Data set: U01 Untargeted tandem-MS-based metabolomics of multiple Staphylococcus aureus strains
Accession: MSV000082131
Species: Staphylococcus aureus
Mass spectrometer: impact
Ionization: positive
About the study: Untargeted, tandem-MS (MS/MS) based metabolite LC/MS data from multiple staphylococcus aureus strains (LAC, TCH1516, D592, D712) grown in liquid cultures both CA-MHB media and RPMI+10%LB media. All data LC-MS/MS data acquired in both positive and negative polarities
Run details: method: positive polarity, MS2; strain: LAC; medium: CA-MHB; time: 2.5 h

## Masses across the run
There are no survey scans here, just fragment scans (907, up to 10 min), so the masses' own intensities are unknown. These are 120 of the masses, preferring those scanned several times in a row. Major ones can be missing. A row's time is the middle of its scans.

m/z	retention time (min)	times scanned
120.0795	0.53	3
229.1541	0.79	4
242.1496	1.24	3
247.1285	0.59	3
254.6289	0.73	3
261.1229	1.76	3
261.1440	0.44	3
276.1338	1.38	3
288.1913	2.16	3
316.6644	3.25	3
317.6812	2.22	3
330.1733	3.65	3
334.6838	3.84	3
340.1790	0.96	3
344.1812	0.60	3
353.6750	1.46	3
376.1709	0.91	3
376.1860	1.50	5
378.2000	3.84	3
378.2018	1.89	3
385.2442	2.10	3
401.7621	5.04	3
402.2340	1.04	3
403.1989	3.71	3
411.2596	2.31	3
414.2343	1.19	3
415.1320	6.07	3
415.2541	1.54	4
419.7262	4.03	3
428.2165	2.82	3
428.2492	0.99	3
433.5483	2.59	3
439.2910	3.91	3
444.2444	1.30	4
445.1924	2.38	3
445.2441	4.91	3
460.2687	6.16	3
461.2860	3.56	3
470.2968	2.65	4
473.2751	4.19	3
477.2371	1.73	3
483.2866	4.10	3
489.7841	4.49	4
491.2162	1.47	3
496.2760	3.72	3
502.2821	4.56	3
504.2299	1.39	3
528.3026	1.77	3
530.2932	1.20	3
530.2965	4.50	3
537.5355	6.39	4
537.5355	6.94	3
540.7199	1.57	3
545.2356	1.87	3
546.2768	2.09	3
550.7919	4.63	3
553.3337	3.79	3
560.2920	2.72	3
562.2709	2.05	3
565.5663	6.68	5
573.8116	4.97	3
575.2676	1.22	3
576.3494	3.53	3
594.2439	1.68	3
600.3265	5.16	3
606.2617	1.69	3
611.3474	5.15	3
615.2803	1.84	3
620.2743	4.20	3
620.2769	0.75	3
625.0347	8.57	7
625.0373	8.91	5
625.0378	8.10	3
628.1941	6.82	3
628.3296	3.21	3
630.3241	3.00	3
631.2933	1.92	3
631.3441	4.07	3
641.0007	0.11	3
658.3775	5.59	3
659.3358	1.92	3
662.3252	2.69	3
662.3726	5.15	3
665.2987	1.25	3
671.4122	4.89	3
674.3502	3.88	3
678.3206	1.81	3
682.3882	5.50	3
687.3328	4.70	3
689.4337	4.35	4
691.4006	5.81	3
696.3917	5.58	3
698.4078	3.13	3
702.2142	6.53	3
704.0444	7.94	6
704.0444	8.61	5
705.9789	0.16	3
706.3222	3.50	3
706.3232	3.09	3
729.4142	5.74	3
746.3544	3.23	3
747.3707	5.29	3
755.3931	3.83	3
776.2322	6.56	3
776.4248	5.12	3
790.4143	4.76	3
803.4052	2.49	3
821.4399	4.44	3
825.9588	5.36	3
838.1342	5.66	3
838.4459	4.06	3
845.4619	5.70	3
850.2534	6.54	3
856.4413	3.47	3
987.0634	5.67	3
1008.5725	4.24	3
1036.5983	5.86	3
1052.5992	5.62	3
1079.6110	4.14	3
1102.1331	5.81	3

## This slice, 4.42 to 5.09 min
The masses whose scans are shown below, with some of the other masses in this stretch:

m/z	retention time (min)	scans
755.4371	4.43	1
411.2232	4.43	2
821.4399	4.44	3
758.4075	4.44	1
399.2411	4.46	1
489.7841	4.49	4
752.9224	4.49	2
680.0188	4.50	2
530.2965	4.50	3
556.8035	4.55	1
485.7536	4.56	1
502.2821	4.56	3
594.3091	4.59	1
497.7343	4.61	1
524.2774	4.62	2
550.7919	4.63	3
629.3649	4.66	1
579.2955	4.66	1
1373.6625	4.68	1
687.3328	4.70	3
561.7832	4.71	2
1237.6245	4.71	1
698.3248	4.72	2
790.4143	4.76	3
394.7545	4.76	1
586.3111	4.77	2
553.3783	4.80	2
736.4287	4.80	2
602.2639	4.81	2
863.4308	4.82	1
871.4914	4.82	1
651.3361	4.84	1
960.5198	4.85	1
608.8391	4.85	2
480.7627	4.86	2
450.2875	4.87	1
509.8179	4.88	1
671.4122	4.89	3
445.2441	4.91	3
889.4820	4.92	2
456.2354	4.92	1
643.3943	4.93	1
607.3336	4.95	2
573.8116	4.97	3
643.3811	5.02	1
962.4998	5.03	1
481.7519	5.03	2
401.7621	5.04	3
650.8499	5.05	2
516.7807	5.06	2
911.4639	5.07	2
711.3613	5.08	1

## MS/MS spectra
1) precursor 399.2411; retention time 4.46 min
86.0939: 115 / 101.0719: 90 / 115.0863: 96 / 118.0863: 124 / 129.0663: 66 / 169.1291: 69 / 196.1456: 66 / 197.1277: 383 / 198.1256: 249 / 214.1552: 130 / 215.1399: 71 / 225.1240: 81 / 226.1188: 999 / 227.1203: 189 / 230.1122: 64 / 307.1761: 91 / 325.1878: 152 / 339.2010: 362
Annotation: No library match. No confident formula. Small ions: 118.0863 C5H12NO2+, 115.0863 C5H11N2O+.

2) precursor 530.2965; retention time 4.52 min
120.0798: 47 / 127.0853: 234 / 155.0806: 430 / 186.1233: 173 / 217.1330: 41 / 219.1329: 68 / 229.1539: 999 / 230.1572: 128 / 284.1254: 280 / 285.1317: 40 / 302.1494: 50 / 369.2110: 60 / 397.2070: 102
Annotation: Tentatively CCC(C)C(NC(=O)C1CCCN1C(=O)C(Cc1ccccc1)NC(=O)C1CCCN1C(=O)CN)C(=O)O or a related isomer (C27H39N5O6, [M+H]+). Likely class: Polypeptides.
Ranked candidates for C27H39N5O6 [M+H]+:
- 0.29 CCC(C)C(NC(=O)C1CCCN1C(=O)C(Cc1ccccc1)NC(=O)C1CCCN1C(=O)CN)C(=O)O
- 0.17 CC(C)CC(NC(=O)C1CCCN1C(=O)C(Cc1ccccc1)NC(=O)C1CCCN1C(=O)CN)C(=O)O
- 0.54 none of these
Peak assignments:
- 120.0798 C8H10N+
- 127.0853 C6H11N2O+
- 155.0806 C7H11N2O2+
- 186.1233 C8H16N3O2+
- 217.1330 C13H17N2O+
- 219.1329 C9H19N2O4+
- 229.1539 C11H21N2O3+
- 284.1254 C17H18NO3+
- 302.1494 C16H20N3O3+
- 369.2110 C17H29N4O5+

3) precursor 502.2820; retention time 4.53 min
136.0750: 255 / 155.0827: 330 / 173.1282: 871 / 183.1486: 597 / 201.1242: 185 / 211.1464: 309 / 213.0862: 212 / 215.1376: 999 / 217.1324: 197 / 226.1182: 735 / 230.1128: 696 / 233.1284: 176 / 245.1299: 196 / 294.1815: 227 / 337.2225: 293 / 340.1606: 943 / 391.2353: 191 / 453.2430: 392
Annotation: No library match. No confident formula.

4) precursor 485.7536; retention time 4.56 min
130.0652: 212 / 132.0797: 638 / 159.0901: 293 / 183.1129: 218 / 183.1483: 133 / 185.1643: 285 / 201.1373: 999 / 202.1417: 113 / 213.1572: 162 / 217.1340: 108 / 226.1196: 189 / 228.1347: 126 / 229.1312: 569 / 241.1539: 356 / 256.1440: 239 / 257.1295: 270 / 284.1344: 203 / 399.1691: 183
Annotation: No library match. No confident formula. Small ions: 130.0652 C9H8N+. Commonly read as 130.0652 (indole methylene), though other structures fit.

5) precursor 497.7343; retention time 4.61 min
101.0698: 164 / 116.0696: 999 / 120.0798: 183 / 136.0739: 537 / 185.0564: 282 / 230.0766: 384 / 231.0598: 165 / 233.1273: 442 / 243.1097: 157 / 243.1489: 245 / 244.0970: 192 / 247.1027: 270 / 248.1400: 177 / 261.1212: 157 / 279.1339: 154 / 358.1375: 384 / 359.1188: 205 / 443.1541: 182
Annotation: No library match. No confident formula. Small ions: 116.0696 C5H10NO2+, 101.0698 C4H9N2O+.

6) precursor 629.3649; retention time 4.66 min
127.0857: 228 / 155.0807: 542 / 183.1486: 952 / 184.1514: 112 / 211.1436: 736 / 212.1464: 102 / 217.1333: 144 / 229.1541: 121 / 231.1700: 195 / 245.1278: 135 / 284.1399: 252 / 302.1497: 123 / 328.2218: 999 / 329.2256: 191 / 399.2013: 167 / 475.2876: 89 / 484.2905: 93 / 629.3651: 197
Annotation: Tentatively CCC(C)C(NC(=O)C1CCCN1C(=O)C(Cc1ccccc1)NC(=O)C1CCCN1C(=O)CN)C(=O)NC(C(=O)O)C(C)C or a related isomer (C32H48N6O7, [M+H]+). Likely class: Polypeptides.
Ranked candidates for C32H48N6O7 [M+H]+:
- 0.42 CCC(C)C(NC(=O)C1CCCN1C(=O)C(Cc1ccccc1)NC(=O)C1CCCN1C(=O)CN)C(=O)NC(C(=O)O)C(C)C
- 0.07 CC(C)CC(NC(=O)C1CCCN1C(=O)C(Cc1ccccc1)NC(=O)C1CCCN1C(=O)CN)C(=O)NC(C(=O)O)C(C)C (in silico)
- 0.51 none of these
Peak assignments:
- 127.0857 C6H11N2O+
- 155.0807 C7H11N2O2+
- 183.1486 C10H19N2O+
- 211.1436 C11H19N2O2+
- 217.1333 C13H17N2O+
- 229.1541 C11H21N2O3+
- 231.1700 C11H23N2O3+
- 245.1278 C14H17N2O2+
- 302.1497 C16H20N3O3+
- 328.2218 C16H30N3O4+
- 399.2013 C21H27N4O4+
- 629.3651 C32H49N6O7+ precursor

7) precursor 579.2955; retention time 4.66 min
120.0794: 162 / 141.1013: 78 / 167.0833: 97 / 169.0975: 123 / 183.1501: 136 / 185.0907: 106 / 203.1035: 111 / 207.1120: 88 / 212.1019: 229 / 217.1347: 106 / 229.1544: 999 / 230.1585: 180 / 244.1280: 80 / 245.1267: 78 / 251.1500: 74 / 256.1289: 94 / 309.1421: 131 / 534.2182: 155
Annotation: Tentative composition C30H39N6O6+. This spectrum alone may not be enough to confirm it.
Peak assignments:
- 120.0794 C8H10N+
- 141.1013 C7H13N2O+
- 167.0833 C13H11+
- 169.0975 C8H13N2O2+
- 185.0907 C8H13N2O3+
- 203.1035 C9H11N6+
- 207.1120 C11H15N2O2+
- 212.1019 C9H14N3O3+
- 229.1544 C11H21N2O3+
- 244.1280 C10H18N3O4+
- 245.1267 C14H17N2O2+
- 251.1500 C12H19N4O2+
- 256.1289 C11H18N3O4+

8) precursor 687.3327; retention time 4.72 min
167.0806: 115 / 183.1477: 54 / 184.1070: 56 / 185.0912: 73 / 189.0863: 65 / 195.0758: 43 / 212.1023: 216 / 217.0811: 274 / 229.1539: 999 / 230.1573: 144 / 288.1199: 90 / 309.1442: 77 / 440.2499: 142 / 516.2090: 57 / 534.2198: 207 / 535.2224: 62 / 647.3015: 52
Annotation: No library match. No confident formula.

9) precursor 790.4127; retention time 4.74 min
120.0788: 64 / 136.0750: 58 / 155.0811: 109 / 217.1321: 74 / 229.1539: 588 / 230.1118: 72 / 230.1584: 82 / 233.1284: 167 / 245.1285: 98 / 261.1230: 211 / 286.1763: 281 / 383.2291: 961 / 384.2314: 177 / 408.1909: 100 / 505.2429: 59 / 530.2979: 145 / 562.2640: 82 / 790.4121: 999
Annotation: [M+H]+ of C41H55N7O9; probably CCC(C)C(NC(=O)C1CCCN1C(=O)CNC(=O)C1CCCN1C(=O)C(Cc1ccccc1)NC(=O)C1CCCN1C(=O)C(N)Cc1ccc(O)cc1)C(=O)O or a near isomer.
Peak assignments:
- 120.0788 C8H10N+
- 136.0750 C8H10NO+
- 155.0811 C7H11N2O2+
- 217.1321 C13H17N2O+
- 229.1539 C11H21N2O3+
- 233.1284 C13H17N2O2+
- 245.1285 C14H17N2O2+
- 261.1230 C14H17N2O3+
- 790.4121 C41H56N7O9+ precursor

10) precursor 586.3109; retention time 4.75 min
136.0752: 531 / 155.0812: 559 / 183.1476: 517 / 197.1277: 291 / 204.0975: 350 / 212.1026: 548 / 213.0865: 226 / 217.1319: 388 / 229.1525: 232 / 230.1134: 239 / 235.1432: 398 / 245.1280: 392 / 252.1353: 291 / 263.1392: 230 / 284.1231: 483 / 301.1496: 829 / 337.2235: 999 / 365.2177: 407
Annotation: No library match. No confident formula.

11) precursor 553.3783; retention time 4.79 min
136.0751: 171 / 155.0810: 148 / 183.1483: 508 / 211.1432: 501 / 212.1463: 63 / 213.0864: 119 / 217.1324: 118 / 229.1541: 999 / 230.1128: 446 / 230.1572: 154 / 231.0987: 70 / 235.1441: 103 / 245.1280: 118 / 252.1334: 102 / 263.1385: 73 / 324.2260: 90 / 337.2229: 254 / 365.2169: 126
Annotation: C28H50N5O6+; most likely C28H49N5O6 as [M+H]+. No structure assigned. What was isolated is the M+1 isotope of that ion.

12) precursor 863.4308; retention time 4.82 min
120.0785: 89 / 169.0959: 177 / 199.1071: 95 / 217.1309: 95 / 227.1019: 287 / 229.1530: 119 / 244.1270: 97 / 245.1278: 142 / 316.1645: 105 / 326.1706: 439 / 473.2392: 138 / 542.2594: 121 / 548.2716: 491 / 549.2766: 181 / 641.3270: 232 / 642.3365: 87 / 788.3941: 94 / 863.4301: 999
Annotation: C43H59N8O11+; most likely C43H58N8O11 as [M+H]+. No structure assigned.
Peak assignments:
- 169.0959 C8H13N2O2+
- 199.1071 C9H15N2O3+
- 229.1530 C11H21N2O3+
- 244.1270 C10H18N3O4+
- 245.1278 C14H17N2O2+
- 316.1645 C17H22N3O3+
- 788.3941 C41H54N7O9+ (loss of C2H5NO2)
- 863.4301 C43H59N8O11+ precursor

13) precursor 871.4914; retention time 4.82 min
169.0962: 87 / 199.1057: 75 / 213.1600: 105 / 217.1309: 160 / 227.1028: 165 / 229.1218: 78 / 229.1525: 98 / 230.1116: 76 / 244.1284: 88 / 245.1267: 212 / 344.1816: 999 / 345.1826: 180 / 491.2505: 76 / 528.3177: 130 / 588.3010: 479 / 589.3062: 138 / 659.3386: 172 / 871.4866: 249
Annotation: C43H67N8O11+; most likely C43H66N8O11 as [M+H]+. No structure assigned.
Peak assignments:
- 169.0962 C8H13N2O2+
- 213.1600 C11H21N2O2+
- 229.1218 C15H17O2+
- 230.1116 C9H16N3O4+
- 245.1267 C14H17N2O2+
- 871.4866 C43H67N8O11+ precursor

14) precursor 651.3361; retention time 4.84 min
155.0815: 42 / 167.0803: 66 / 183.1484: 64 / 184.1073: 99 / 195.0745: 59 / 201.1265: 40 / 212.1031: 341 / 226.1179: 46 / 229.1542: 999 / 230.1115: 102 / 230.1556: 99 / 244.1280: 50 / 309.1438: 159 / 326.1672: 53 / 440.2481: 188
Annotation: C30H47N6O10+; most likely C30H46N6O10 as [M+H]+. No structure assigned. This scan alone may not settle the call.
Peak assignments:
- 155.0815 C7H11N2O2+
- 167.0803 C8H11N2O2+
- 183.1484 C10H19N2O+
- 184.1073 C8H14N3O2+
- 195.0745 C9H11N2O3+
- 201.1265 C14H17O+
- 226.1179 C10H16N3O3+
- 229.1542 C11H21N2O3+
- 230.1115 C9H16N3O4+
- 244.1280 C10H18N3O4+

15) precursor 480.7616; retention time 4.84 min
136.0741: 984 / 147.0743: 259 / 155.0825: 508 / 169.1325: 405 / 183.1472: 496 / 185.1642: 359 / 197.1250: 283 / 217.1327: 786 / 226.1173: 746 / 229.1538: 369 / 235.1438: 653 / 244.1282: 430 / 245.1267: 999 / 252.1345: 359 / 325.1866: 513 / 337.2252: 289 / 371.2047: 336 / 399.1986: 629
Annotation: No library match. No confident formula. Small ions: 147.0743 C5H11N2O3+.

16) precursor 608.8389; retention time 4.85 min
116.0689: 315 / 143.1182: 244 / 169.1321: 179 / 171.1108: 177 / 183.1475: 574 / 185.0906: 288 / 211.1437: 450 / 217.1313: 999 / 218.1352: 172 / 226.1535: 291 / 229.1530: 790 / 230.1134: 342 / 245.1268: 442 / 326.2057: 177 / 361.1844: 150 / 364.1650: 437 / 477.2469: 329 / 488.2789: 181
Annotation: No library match. No confident formula. Small ions: 143.1182 C7H15N2O+, 116.0689 C5H10NO2+.

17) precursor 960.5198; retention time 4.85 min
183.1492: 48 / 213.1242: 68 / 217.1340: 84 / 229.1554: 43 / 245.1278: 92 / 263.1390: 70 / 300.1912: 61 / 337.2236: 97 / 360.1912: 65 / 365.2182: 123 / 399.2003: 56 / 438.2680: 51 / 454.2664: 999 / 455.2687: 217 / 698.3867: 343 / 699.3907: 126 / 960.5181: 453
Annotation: C49H70N9O11+; most likely C49H69N9O11 as [M+H]+. No structure assigned.
Peak assignments:
- 183.1492 C10H19N2O+
- 217.1340 C13H17N2O+
- 245.1278 C14H17N2O2+
- 263.1390 C14H19N2O3+
- 960.5181 C49H70N9O11+ precursor

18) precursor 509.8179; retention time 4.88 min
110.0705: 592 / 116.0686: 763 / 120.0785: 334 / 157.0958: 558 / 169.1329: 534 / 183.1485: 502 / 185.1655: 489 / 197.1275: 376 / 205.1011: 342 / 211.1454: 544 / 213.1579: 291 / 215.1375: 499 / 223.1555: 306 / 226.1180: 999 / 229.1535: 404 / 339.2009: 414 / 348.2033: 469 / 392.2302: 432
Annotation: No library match. No confident formula. Small ions: 116.0686 C5H10NO2+.

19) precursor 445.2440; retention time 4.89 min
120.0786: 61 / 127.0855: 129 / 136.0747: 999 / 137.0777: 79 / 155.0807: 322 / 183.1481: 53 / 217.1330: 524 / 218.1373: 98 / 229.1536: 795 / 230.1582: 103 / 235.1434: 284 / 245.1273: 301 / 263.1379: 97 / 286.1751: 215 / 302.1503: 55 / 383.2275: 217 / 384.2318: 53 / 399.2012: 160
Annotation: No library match. Ranked ion formulas (unconfirmed): C23H33N4O5+ 0.13. Losses from the precursor: C2H6O to 399.2012.

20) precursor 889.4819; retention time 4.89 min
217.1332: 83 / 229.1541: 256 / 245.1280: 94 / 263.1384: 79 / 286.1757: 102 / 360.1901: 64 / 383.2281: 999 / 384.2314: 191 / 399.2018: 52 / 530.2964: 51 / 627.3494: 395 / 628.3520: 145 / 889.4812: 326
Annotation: Tentatively CCC(C)C(NC(=O)C1CCCN1C(=O)CNC(=O)C1CCCN1C(=O)C(Cc1ccccc1)NC(=O)C1CCCN1C(=O)C(Cc1ccc(O)cc1)NC(=O)C(N)C(C)C)C(=O)O or a related isomer (C46H64N8O10, [M+H]+). Likely class: Carboxylic acids and derivatives.
Ranked candidates for C46H64N8O10 [M+H]+:
- 0.38 CCC(C)C(NC(=O)C1CCCN1C(=O)CNC(=O)C1CCCN1C(=O)C(Cc1ccccc1)NC(=O)C1CCCN1C(=O)C(Cc1ccc(O)cc1)NC(=O)C(N)C(C)C)C(=O)O
- 0.62 none of these
Peak assignments:
- 217.1332 C13H17N2O+
- 229.1541 C11H21N2O3+
- 245.1280 C14H17N2O2+
- 263.1384 C14H19N2O3+
- 889.4812 C46H65N8O10+ precursor

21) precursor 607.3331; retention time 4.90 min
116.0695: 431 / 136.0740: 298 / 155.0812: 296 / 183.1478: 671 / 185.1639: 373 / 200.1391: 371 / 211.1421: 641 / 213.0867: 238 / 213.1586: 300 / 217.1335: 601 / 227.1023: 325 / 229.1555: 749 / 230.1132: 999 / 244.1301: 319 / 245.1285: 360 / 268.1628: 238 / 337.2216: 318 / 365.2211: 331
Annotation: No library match. No confident formula. Small ions: 116.0695 C5H10NO2+.

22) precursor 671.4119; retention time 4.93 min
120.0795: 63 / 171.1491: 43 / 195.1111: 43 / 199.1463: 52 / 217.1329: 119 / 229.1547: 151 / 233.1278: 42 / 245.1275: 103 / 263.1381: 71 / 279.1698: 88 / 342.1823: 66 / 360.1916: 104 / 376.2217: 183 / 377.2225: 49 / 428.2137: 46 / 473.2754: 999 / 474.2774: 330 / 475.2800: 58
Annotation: Tentatively CC(C)CC(NC(=O)C(Cc1ccccc1)NC(=O)C1CCCN1C(=O)C1CCCN1C(=O)C(NC(=O)C(N)C(C)C)C(C)C)C(=O)O or a related isomer (C35H54N6O7, [M+H]+). Likely class: Polypeptides.
Peak assignments:
- 120.0795 C8H10N+
- 171.1491 C9H19N2O+
- 195.1111 C10H15N2O2+
- 199.1463 C15H19+
- 217.1329 C13H17N2O+
- 229.1547 C11H21N2O3+
- 233.1278 C13H17N2O2+
- 245.1275 C14H17N2O2+
- 263.1381 C14H19N2O3+
- 279.1698 C15H23N2O3+
- 376.2217 C20H30N3O4+
- 473.2754 C25H37N4O5+

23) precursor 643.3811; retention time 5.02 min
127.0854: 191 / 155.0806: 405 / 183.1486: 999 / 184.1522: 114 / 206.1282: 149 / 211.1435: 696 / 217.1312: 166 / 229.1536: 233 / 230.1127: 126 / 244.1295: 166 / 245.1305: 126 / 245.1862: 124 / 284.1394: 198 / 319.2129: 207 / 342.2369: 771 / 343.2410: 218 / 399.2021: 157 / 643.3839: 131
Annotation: C33H51N6O7+; most likely C33H50N6O7 as [M+H]+. No structure assigned. Likely class: Polypeptides.
Ranked candidates for C33H50N6O7 [M+H]+:
- 0.09 CCC(C)C(NC(=O)C(NC(=O)C1CCCN1C(=O)C(Cc1ccccc1)NC(=O)C1CCCN1C(=O)CN)C(C)CC)C(=O)O
- 0.03 CCC(C)C(NC(=O)C1CCCN1C(=O)C(Cc1ccccc1)NC(=O)C1CCCN1C(=O)CN)C(=O)NC(CC(C)C)C(=O)O
- 0.88 none of these
Peak assignments:
- 127.0854 C6H11N2O+
- 155.0806 C7H11N2O2+
- 183.1486 C10H19N2O+
- 206.1282 C11H16N3O+
- 211.1435 C11H19N2O2+
- 229.1536 C11H21N2O3+
- 230.1127 C9H16N3O4+
- 245.1305 C19H17+
- 245.1862 C12H25N2O3+
- 342.2369 C17H32N3O4+
- 399.2021 C21H27N4O4+
- 643.3839 C33H51N6O7+ precursor

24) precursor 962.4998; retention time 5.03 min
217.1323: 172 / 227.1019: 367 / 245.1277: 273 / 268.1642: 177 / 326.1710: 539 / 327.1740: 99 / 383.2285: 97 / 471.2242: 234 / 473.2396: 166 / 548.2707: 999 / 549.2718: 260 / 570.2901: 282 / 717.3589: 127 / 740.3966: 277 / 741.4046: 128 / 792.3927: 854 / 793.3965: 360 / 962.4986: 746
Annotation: C48H68N9O12+; most likely C48H67N9O12 as [M+H]+. No structure assigned. Likely class: Carboxylic acids and derivatives.
Ranked candidates for C48H67N9O12 [M+H]+:
- 0.14 CC(NC(=O)C(N)C(C)C)C(=O)N1CCCC1C(=O)NC(Cc1ccccc1)C(=O)N1CCCC1C(=O)NC(CCC(=O)O)C(=O)NC(C(=O)NC(Cc1ccccc1)C(=O)NCC(=O)O)C(C)C (in silico)
- 0.86 none of these
Peak assignments:
- 217.1323 C13H17N2O+
- 245.1277 C14H17N2O2+
- 268.1642 C13H22N3O3+
- 962.4986 C48H68N9O12+ precursor

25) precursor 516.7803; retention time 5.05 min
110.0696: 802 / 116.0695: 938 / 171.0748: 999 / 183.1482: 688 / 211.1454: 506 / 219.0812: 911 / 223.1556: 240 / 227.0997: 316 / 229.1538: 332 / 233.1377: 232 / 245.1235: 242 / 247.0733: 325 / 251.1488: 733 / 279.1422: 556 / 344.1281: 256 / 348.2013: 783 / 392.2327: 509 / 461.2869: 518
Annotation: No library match. No confident formula. Small ions: 116.0695 C5H10NO2+.

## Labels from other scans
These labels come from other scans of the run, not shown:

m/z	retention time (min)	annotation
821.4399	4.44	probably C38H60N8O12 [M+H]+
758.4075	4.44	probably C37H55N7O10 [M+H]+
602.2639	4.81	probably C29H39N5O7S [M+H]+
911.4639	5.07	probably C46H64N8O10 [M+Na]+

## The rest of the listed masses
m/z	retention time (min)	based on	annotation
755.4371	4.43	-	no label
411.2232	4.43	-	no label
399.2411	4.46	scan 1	no label
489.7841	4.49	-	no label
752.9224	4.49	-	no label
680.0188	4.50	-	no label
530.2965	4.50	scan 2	tentatively CCC(C)C(NC(=O)C1CCCN1C(=O)C(Cc1ccccc1)NC(=O)C1CCCN1C(=O)CN)C(=O)O or an isomer, C27H39N5O6 [M+H]+
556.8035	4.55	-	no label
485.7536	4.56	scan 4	no label
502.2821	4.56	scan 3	no label
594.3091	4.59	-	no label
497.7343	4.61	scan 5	no label
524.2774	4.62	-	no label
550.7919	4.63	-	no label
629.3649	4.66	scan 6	tentatively CCC(C)C(NC(=O)C1CCCN1C(=O)C(Cc1ccccc1)NC(=O)C1CCCN1C(=O)CN)C(=O)NC(C(=O)O)C(C)C or an isomer, C32H48N6O7 [M+H]+
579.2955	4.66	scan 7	tentatively C30H39N6O6+
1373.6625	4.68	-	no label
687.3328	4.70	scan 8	no label
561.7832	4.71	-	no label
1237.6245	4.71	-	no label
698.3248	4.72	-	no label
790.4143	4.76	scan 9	likely CCC(C)C(NC(=O)C1CCCN1C(=O)CNC(=O)C1CCCN1C(=O)C(Cc1ccccc1)NC(=O)C1CCCN1C(=O)C(N)Cc1ccc(O)cc1)C(=O)O or an isomer, C41H55N7O9 [M+H]+
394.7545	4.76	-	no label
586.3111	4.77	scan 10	no label
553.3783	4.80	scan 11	perhaps an isotope peak of C28H50N5O6+
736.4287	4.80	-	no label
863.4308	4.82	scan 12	probably C43H58N8O11 [M+H]+
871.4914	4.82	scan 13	probably C43H66N8O11 [M+H]+
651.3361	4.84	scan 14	probably C30H46N6O10 [M+H]+
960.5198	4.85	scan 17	probably C49H69N9O11 [M+H]+
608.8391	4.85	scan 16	no label
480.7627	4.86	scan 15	no label
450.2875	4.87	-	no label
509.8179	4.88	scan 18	no label
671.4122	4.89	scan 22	tentatively CC(C)CC(NC(=O)C(Cc1ccccc1)NC(=O)C1CCCN1C(=O)C1CCCN1C(=O)C(NC(=O)C(N)C(C)C)C(C)C)C(=O)O or an isomer, C35H54N6O7 [M+H]+
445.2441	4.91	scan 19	no label
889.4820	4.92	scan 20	tentatively CCC(C)C(NC(=O)C1CCCN1C(=O)CNC(=O)C1CCCN1C(=O)C(Cc1ccccc1)NC(=O)C1CCCN1C(=O)C(Cc1ccc(O)cc1)NC(=O)C(N)C(C)C)C(=O)O or an isomer, C46H64N8O10 [M+H]+
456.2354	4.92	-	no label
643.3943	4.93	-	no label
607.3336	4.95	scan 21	no label
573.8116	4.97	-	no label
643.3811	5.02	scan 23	probably C33H50N6O7 [M+H]+
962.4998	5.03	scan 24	probably C48H67N9O12 [M+H]+
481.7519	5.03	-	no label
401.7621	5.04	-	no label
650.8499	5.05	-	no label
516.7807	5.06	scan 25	no label
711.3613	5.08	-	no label